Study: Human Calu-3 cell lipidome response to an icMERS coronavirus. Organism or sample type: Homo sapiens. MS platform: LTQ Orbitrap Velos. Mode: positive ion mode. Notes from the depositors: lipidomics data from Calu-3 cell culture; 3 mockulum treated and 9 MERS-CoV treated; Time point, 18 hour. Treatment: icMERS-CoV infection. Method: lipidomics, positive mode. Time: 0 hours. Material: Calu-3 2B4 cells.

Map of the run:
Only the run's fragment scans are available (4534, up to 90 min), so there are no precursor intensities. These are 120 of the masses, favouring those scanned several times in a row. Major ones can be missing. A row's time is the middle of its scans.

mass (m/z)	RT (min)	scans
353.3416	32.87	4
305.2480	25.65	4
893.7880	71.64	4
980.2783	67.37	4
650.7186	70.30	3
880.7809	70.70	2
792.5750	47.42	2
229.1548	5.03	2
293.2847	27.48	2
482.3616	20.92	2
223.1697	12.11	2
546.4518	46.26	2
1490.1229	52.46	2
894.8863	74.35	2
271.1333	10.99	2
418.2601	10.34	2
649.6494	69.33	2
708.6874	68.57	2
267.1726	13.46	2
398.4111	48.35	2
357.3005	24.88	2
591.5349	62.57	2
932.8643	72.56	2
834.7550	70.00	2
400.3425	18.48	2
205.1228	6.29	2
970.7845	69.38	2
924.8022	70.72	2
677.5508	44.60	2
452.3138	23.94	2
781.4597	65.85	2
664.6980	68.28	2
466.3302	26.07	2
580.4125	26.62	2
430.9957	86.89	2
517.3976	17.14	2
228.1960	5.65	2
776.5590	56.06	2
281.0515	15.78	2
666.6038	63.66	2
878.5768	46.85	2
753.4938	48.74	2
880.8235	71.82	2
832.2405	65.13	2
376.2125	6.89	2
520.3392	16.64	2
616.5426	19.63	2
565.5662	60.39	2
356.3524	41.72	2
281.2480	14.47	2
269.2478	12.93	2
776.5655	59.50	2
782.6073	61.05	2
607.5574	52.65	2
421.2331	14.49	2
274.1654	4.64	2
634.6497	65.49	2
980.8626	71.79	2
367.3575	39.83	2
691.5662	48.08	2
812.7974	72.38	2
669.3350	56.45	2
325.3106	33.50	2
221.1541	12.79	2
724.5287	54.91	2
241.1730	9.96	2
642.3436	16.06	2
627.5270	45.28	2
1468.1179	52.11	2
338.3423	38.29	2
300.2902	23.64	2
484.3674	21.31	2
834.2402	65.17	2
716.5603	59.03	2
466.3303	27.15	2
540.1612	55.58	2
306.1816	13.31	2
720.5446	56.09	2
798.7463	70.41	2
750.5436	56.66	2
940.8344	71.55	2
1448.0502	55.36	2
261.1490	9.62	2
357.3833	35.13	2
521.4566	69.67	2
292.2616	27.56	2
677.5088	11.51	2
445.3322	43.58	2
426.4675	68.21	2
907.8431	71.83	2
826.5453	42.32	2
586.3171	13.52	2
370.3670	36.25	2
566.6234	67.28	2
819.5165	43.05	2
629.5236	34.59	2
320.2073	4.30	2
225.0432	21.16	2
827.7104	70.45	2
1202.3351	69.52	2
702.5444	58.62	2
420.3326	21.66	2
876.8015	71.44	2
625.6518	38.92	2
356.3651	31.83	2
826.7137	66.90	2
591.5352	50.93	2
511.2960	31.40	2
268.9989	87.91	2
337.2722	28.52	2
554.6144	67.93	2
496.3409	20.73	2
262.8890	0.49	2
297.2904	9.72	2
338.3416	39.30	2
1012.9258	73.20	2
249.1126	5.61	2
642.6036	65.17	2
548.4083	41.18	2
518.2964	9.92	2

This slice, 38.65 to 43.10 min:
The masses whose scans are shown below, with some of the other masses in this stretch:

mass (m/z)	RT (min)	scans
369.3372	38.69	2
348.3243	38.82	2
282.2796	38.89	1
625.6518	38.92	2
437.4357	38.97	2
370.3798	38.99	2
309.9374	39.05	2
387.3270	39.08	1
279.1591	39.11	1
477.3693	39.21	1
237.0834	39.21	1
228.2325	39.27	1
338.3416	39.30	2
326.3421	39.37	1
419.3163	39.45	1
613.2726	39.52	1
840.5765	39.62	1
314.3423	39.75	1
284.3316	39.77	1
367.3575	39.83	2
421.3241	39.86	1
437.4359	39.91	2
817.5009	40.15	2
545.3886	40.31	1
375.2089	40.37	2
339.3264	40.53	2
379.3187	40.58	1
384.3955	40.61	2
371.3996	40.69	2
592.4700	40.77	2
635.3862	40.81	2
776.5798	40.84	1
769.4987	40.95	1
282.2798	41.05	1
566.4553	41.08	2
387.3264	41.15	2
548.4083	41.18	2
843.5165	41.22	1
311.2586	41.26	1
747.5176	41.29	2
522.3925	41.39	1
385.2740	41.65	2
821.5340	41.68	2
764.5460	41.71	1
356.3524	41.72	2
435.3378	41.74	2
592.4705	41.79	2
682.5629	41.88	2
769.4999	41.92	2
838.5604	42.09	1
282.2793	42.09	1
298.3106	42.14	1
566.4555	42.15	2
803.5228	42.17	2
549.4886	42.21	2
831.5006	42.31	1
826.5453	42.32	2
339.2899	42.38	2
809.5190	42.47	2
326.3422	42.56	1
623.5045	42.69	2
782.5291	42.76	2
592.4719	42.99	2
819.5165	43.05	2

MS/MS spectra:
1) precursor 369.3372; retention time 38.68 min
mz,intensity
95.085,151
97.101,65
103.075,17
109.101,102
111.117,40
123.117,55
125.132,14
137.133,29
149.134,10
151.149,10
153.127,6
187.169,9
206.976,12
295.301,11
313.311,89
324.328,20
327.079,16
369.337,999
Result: Ion formula C23H45O3+; adduct and structure open.
Fragment ions: 95.085 C7H11+; 97.101 C7H13+; 103.075 C5H11O2+; 109.101 C8H13+; 111.117 C8H15+; 123.117 C9H15+; 125.132 C9H17+; 137.133 C10H17+; 149.134 C11H17+; 151.149 C11H19+; 153.127 C10H17O+; 295.301 C20H39O+; 313.311 C20H41O2+; 369.337 C23H45O3+ (precursor)

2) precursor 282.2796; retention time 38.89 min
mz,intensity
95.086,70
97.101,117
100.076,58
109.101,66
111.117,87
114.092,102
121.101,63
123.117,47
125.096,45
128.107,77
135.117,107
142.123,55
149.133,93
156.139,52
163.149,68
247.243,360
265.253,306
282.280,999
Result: Tentatively the lipid FA 18:1 amide (C18H35NO, [M+H]+).
Fragment ions: 95.086 C7H11+; 97.101 C7H13+; 100.076 C5H10NO+; 109.101 C8H13+; 111.117 C8H15+; 114.092 C6H12NO+; 121.101 C9H13+; 123.117 C9H15+; 125.096 C8H13O+; 128.107 C7H14NO+; 135.117 C10H15+; 142.123 C8H16NO+; 149.133 C11H17+; 156.139 C9H18NO+; 247.243 C18H31+; 265.253 C18H33O+; 282.280 C18H36NO+ (precursor)

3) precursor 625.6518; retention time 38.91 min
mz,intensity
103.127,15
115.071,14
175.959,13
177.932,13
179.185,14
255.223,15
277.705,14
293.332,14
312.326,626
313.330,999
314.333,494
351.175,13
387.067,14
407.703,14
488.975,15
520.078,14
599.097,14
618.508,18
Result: Best ion formula, uncertain: C40H83N2O2+. The selected precursor is its M+2 isotope peak.

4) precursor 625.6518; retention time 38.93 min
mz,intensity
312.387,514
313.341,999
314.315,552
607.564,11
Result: Best ion formula, uncertain: C40H83N2O2+. The selected precursor is its M+2 isotope peak.

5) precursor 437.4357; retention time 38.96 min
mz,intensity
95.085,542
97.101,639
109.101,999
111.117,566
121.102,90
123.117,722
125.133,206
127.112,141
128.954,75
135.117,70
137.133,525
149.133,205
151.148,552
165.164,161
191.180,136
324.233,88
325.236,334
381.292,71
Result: Ion C29H57O2+, likely [M+H]+ of C29H56O2; structure open.
Fragment ions: 95.085 C7H11+; 97.101 C7H13+; 109.101 C8H13+; 111.117 C8H15+; 121.102 C9H13+; 123.117 C9H15+; 125.133 C9H17+; 127.112 C8H15O+; 135.117 C10H15+; 137.133 C10H17+; 149.133 C11H17+; 151.148 C11H19+; 165.164 C12H21+; 191.180 C14H23+

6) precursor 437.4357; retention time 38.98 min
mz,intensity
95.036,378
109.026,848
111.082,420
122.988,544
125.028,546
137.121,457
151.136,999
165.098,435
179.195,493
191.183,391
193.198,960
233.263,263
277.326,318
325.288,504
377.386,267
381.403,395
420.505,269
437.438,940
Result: Ion formula C29H57O2+; adduct and structure open. This scan alone may not settle the call. Much of the strong signal is not assigned to this ion.

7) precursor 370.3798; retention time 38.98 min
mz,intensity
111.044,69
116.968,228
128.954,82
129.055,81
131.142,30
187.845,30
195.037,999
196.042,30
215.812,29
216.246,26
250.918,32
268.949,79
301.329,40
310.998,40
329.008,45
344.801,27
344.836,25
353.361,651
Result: Low-mass fragments fit 129.055 C6H9O3+, 111.044 C6H7O2+.

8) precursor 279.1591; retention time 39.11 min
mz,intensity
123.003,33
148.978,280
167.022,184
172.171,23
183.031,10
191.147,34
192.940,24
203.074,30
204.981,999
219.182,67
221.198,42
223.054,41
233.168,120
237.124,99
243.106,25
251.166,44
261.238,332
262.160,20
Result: Ion formula C16H23O4+; adduct and structure open. This scan alone may not settle the call. Much of the strong signal is not assigned to this ion.

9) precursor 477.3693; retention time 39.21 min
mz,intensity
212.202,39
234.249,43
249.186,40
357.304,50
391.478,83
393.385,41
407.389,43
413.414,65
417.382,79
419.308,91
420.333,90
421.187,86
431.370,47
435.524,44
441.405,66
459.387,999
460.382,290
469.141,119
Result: Ion formula C28H49N2O4+; adduct and structure open. This scan alone may not settle the call. Much of the strong signal is not assigned to this ion.

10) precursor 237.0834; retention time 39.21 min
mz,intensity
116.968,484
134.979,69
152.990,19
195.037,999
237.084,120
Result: Likely inorganic or metal-containing ion.

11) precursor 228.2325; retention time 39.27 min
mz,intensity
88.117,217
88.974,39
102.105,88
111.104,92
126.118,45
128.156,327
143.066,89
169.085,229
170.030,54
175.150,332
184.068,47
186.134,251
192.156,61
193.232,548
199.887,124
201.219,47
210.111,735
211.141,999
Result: Best ion formula, uncertain: C14H30NO+. This scan alone may not settle the call. Much of the strong signal is not assigned to this ion.

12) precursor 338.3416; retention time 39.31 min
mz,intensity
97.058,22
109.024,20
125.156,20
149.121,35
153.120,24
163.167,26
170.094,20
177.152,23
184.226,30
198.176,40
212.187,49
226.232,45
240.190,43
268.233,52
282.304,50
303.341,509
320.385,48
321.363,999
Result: Best ion formula, uncertain: C22H44NO+. This scan alone may not settle the call. Much of the strong signal is not assigned to this ion.

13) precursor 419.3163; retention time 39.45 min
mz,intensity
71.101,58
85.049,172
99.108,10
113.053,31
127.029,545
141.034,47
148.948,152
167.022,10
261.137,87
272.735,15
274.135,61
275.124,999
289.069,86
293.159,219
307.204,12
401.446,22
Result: Best ion formula, uncertain: C26H43O4+. This scan alone may not settle the call. Much of the strong signal is not assigned to this ion.

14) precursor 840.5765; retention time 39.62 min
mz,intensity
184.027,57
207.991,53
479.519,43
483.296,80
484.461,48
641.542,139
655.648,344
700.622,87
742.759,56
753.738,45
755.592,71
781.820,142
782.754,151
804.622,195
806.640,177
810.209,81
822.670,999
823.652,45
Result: Best ion formula, uncertain: C46H83NO10P+. Much of the strong signal is not assigned to this ion.

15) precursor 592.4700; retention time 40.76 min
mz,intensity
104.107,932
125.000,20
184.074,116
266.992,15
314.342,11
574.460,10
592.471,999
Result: [M+H]+ of LPC O-24:1, C32H66NO6P.
Fragment ions: 104.107 C5H14NO+; 184.074 C5H15NO4P+; 592.471 C32H67NO6P+ (precursor)

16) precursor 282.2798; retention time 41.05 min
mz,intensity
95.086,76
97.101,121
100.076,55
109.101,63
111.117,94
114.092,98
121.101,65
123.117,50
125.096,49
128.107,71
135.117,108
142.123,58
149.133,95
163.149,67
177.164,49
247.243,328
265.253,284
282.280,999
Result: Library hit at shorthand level: FA 18:1 amide | C18H35NO | [M+H]+.
Fragment ions: 95.086 C7H11+; 97.101 C7H13+; 100.076 C5H10NO+; 109.101 C8H13+; 111.117 C8H15+; 114.092 C6H12NO+; 121.101 C9H13+; 123.117 C9H15+; 125.096 C8H13O+; 128.107 C7H14NO+; 135.117 C10H15+; 142.123 C8H16NO+; 149.133 C11H17+; 247.243 C18H31+; 265.253 C18H33O+; 282.280 C18H36NO+ (precursor)

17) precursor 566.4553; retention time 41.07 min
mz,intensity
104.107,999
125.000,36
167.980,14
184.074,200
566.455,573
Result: Ion formula C30H65NO6P+; adduct and structure open. Likely class: Glycerophospholipids.
Fragment ions: 104.107 C5H14NO+; 184.074 C5H15NO4P+; 566.455 C30H65NO6P+ (precursor)

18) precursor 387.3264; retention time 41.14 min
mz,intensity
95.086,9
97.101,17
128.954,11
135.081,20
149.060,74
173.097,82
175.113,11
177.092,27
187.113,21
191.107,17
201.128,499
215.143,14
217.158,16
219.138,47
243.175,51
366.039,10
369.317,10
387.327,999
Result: Best ion formula, uncertain: C26H43O2+.
Fragment ions: 135.081 C9H11O+; 149.060 C9H9O2+; 173.097 C12H13O+; 177.092 C11H13O2+; 187.113 C13H15O+; 201.128 C14H17O+; 219.138 C14H19O2+; 243.175 C17H23O+; 387.327 C26H43O2+ (precursor)

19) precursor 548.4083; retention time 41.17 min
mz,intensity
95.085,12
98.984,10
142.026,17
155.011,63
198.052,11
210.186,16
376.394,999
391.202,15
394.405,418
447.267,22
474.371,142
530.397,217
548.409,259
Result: Level 3: related to LPE O-18:2, with +C6H12 (+84.0939 Da). So [M+H]+ of C29H58NO6P. Most simply C6H12 more (longer chain), position undetermined. The formula is firmer than the structure.
Fragment ions: 95.085 C7H11+; 98.984 H4O4P+; 142.026 C2H9NO4P+; 155.011 C3H8O5P+; 376.394 C26H50N+; 394.405 C26H52NO+; 474.371 C26H53NO4P+; 530.397 C29H57NO5P+; 548.409 C29H59NO6P+ (precursor)

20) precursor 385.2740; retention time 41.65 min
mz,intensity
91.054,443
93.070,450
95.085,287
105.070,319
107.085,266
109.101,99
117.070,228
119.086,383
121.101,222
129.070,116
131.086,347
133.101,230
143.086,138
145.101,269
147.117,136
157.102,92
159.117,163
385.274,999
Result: Ion formula C25H37O3+; adduct and structure open.
Fragment ions: 91.054 C7H7+; 93.070 C7H9+; 95.085 C7H11+; 105.070 C8H9+; 107.085 C8H11+; 109.101 C8H13+; 117.070 C9H9+; 119.086 C9H11+; 121.101 C9H13+; 129.070 C10H9+; 131.086 C10H11+; 133.101 C10H13+; 143.086 C11H11+; 145.101 C11H13+; 147.117 C11H15+; 157.102 C12H13+; 159.117 C12H15+; 385.274 C25H37O3+ (precursor)

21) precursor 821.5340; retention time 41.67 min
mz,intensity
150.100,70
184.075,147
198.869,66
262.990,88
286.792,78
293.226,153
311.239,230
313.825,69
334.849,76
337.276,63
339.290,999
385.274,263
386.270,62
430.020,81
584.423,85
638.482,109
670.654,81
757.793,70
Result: Ion C46H78O10P+, likely [M+H]+ of C46H77O10P; structure open.
Fragment ions: 293.226 C22H29+; 339.290 C21H39O3+; 385.274 C25H37O3+; 638.482 C41H67O3P+•

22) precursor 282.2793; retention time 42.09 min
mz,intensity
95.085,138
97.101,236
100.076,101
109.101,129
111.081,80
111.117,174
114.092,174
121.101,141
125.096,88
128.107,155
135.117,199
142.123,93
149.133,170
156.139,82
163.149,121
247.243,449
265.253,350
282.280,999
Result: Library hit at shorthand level: FA 18:1 amide | C18H35NO | [M+H]+. Belongs to fatty acid amide.
Fragment ions: 95.085 C7H11+; 97.101 C7H13+; 100.076 C5H10NO+; 109.101 C8H13+; 111.081 C7H11O+; 111.117 C8H15+; 114.092 C6H12NO+; 121.101 C9H13+; 125.096 C8H13O+; 128.107 C7H14NO+; 135.117 C10H15+; 142.123 C8H16NO+; 149.133 C11H17+; 156.139 C9H18NO+; 247.243 C18H31+; 265.253 C18H33O+; 282.280 C18H36NO+ (precursor)

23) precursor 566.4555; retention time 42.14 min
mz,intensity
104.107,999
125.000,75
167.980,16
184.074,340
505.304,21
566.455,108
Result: Ion formula C30H65NO6P+; adduct and structure open.
Fragment ions: 104.107 C5H14NO+; 125.000 C2H6O4P+; 184.074 C5H15NO4P+; 566.455 C30H65NO6P+ (precursor)

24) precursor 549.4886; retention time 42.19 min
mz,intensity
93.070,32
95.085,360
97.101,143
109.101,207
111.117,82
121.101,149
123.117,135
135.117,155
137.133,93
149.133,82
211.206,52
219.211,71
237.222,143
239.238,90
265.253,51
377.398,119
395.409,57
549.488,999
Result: Ion C35H65O4+, likely [M+H-H2O]+ of C35H66O5; structure open. Likely class: Glycerolipids.
Fragment ions: 93.070 C7H9+; 95.085 C7H11+; 97.101 C7H13+; 109.101 C8H13+; 111.117 C8H15+; 121.101 C9H13+; 123.117 C9H15+; 135.117 C10H15+; 137.133 C10H17+; 149.133 C11H17+; 211.206 C14H27O+; 219.211 C16H27+; 237.222 C16H29O+; 239.238 C16H31O+; 265.253 C18H33O+; 549.488 C35H65O4+ (precursor)

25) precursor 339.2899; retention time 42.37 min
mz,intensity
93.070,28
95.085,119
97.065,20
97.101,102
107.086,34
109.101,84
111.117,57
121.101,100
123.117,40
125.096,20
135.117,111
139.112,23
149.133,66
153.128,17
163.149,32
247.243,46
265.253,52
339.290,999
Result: Ion formula C21H39O3+; adduct and structure open.
Fragment ions: 93.070 C7H9+; 95.085 C7H11+; 97.065 C6H9O+; 97.101 C7H13+; 107.086 C8H11+; 109.101 C8H13+; 111.117 C8H15+; 121.101 C9H13+; 123.117 C9H15+; 125.096 C8H13O+; 135.117 C10H15+; 139.112 C9H15O+; 149.133 C11H17+; 153.128 C10H17O+; 163.149 C12H19+; 247.243 C18H31+; 265.253 C18H33O+; 339.290 C21H39O3+ (precursor)

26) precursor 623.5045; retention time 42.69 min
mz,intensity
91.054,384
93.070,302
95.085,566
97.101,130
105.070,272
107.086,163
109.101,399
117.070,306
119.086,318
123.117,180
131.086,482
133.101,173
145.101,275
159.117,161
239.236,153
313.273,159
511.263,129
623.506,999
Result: Ion C41H67O4+, likely [M+H-H2O]+ of C41H68O5; structure open. Likely class: Glycerolipids.
Fragment ions: 91.054 C7H7+; 93.070 C7H9+; 95.085 C7H11+; 97.101 C7H13+; 105.070 C8H9+; 107.086 C8H11+; 109.101 C8H13+; 117.070 C9H9+; 119.086 C9H11+; 123.117 C9H15+; 131.086 C10H11+; 133.101 C10H13+; 145.101 C11H13+; 159.117 C12H15+; 313.273 C19H37O3+; 623.506 C41H67O4+ (precursor)

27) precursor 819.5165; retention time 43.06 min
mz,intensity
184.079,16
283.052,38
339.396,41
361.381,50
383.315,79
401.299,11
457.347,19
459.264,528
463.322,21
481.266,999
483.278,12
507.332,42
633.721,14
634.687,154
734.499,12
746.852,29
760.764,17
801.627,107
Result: Best ion formula, uncertain: C44H77NaO10P+. This scan alone may not settle the call.

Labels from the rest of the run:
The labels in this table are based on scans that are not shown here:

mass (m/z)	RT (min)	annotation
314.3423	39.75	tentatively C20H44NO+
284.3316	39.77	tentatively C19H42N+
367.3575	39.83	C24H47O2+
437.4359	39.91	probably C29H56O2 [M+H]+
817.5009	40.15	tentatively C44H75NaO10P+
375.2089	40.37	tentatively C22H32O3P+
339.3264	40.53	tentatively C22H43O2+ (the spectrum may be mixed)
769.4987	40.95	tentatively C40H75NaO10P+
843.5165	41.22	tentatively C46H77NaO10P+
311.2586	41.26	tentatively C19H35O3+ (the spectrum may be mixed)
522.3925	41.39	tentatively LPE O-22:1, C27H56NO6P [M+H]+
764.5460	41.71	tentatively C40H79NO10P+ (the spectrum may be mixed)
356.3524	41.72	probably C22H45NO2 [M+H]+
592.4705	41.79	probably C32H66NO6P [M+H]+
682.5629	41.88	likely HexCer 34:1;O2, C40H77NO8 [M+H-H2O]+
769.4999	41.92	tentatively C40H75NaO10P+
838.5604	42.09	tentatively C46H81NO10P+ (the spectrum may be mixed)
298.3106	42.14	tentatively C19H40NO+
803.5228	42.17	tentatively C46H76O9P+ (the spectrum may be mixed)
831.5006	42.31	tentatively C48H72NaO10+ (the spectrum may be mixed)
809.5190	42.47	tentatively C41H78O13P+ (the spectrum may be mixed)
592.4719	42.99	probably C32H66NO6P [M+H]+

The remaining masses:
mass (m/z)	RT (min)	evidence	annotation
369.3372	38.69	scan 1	C23H45O3+
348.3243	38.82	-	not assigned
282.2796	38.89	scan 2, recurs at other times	tentatively FA 18:1 amide, C18H35NO [M+H]+, usually a lab contaminant (perhaps background, or a peak's tail)
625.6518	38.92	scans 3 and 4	perhaps an isotope peak of C40H83N2O2+
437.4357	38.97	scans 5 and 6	probably C29H56O2 [M+H]+
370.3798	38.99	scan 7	not assigned
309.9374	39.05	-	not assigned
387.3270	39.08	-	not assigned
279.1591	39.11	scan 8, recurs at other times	probably C16H23O4+ (the spectrum may be mixed) (perhaps background, or a peak's tail)
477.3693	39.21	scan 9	probably C28H49N2O4+ (the spectrum may be mixed)
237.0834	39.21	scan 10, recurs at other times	probably an inorganic or metal-containing ion (perhaps background, or a peak's tail)
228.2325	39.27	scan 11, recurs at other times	tentatively C14H30NO+ (the spectrum may be mixed) (perhaps background, or a peak's tail)
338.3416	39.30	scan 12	tentatively C22H44NO+ (the spectrum may be mixed)
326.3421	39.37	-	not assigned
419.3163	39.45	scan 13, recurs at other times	tentatively C26H43O4+ (the spectrum may be mixed) (perhaps background, or a peak's tail)
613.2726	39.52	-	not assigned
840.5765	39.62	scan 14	tentatively C46H83NO10P+ (the spectrum may be mixed)
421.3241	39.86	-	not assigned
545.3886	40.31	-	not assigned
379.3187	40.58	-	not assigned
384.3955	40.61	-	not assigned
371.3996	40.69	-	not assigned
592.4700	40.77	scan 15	LPC O-24:1, C32H66NO6P [M+H]+
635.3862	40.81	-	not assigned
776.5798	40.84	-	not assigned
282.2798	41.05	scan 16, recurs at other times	putatively FA 18:1 amide, C18H35NO [M+H]+, usually a lab contaminant (perhaps background, or a peak's tail)
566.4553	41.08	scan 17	C30H65NO6P+
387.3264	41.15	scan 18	tentatively C26H43O2+
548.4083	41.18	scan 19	probably C29H58NO6P [M+H]+
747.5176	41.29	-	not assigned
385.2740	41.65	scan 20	C25H37O3+
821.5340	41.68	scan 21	probably C46H77O10P [M+H]+
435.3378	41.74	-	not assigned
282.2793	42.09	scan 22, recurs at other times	putatively FA 18:1 amide, C18H35NO [M+H]+, usually a lab contaminant (perhaps background, or a peak's tail)
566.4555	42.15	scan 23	C30H65NO6P+
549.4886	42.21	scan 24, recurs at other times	probably C35H66O5 [M+H-H2O]+ (perhaps background, or a peak's tail)
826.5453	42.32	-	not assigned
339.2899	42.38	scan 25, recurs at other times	C21H39O3+ (perhaps background, or a peak's tail)
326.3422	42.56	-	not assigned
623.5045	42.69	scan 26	probably C41H68O5 [M+H-H2O]+
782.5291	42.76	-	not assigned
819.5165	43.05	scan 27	tentatively C44H77NaO10P+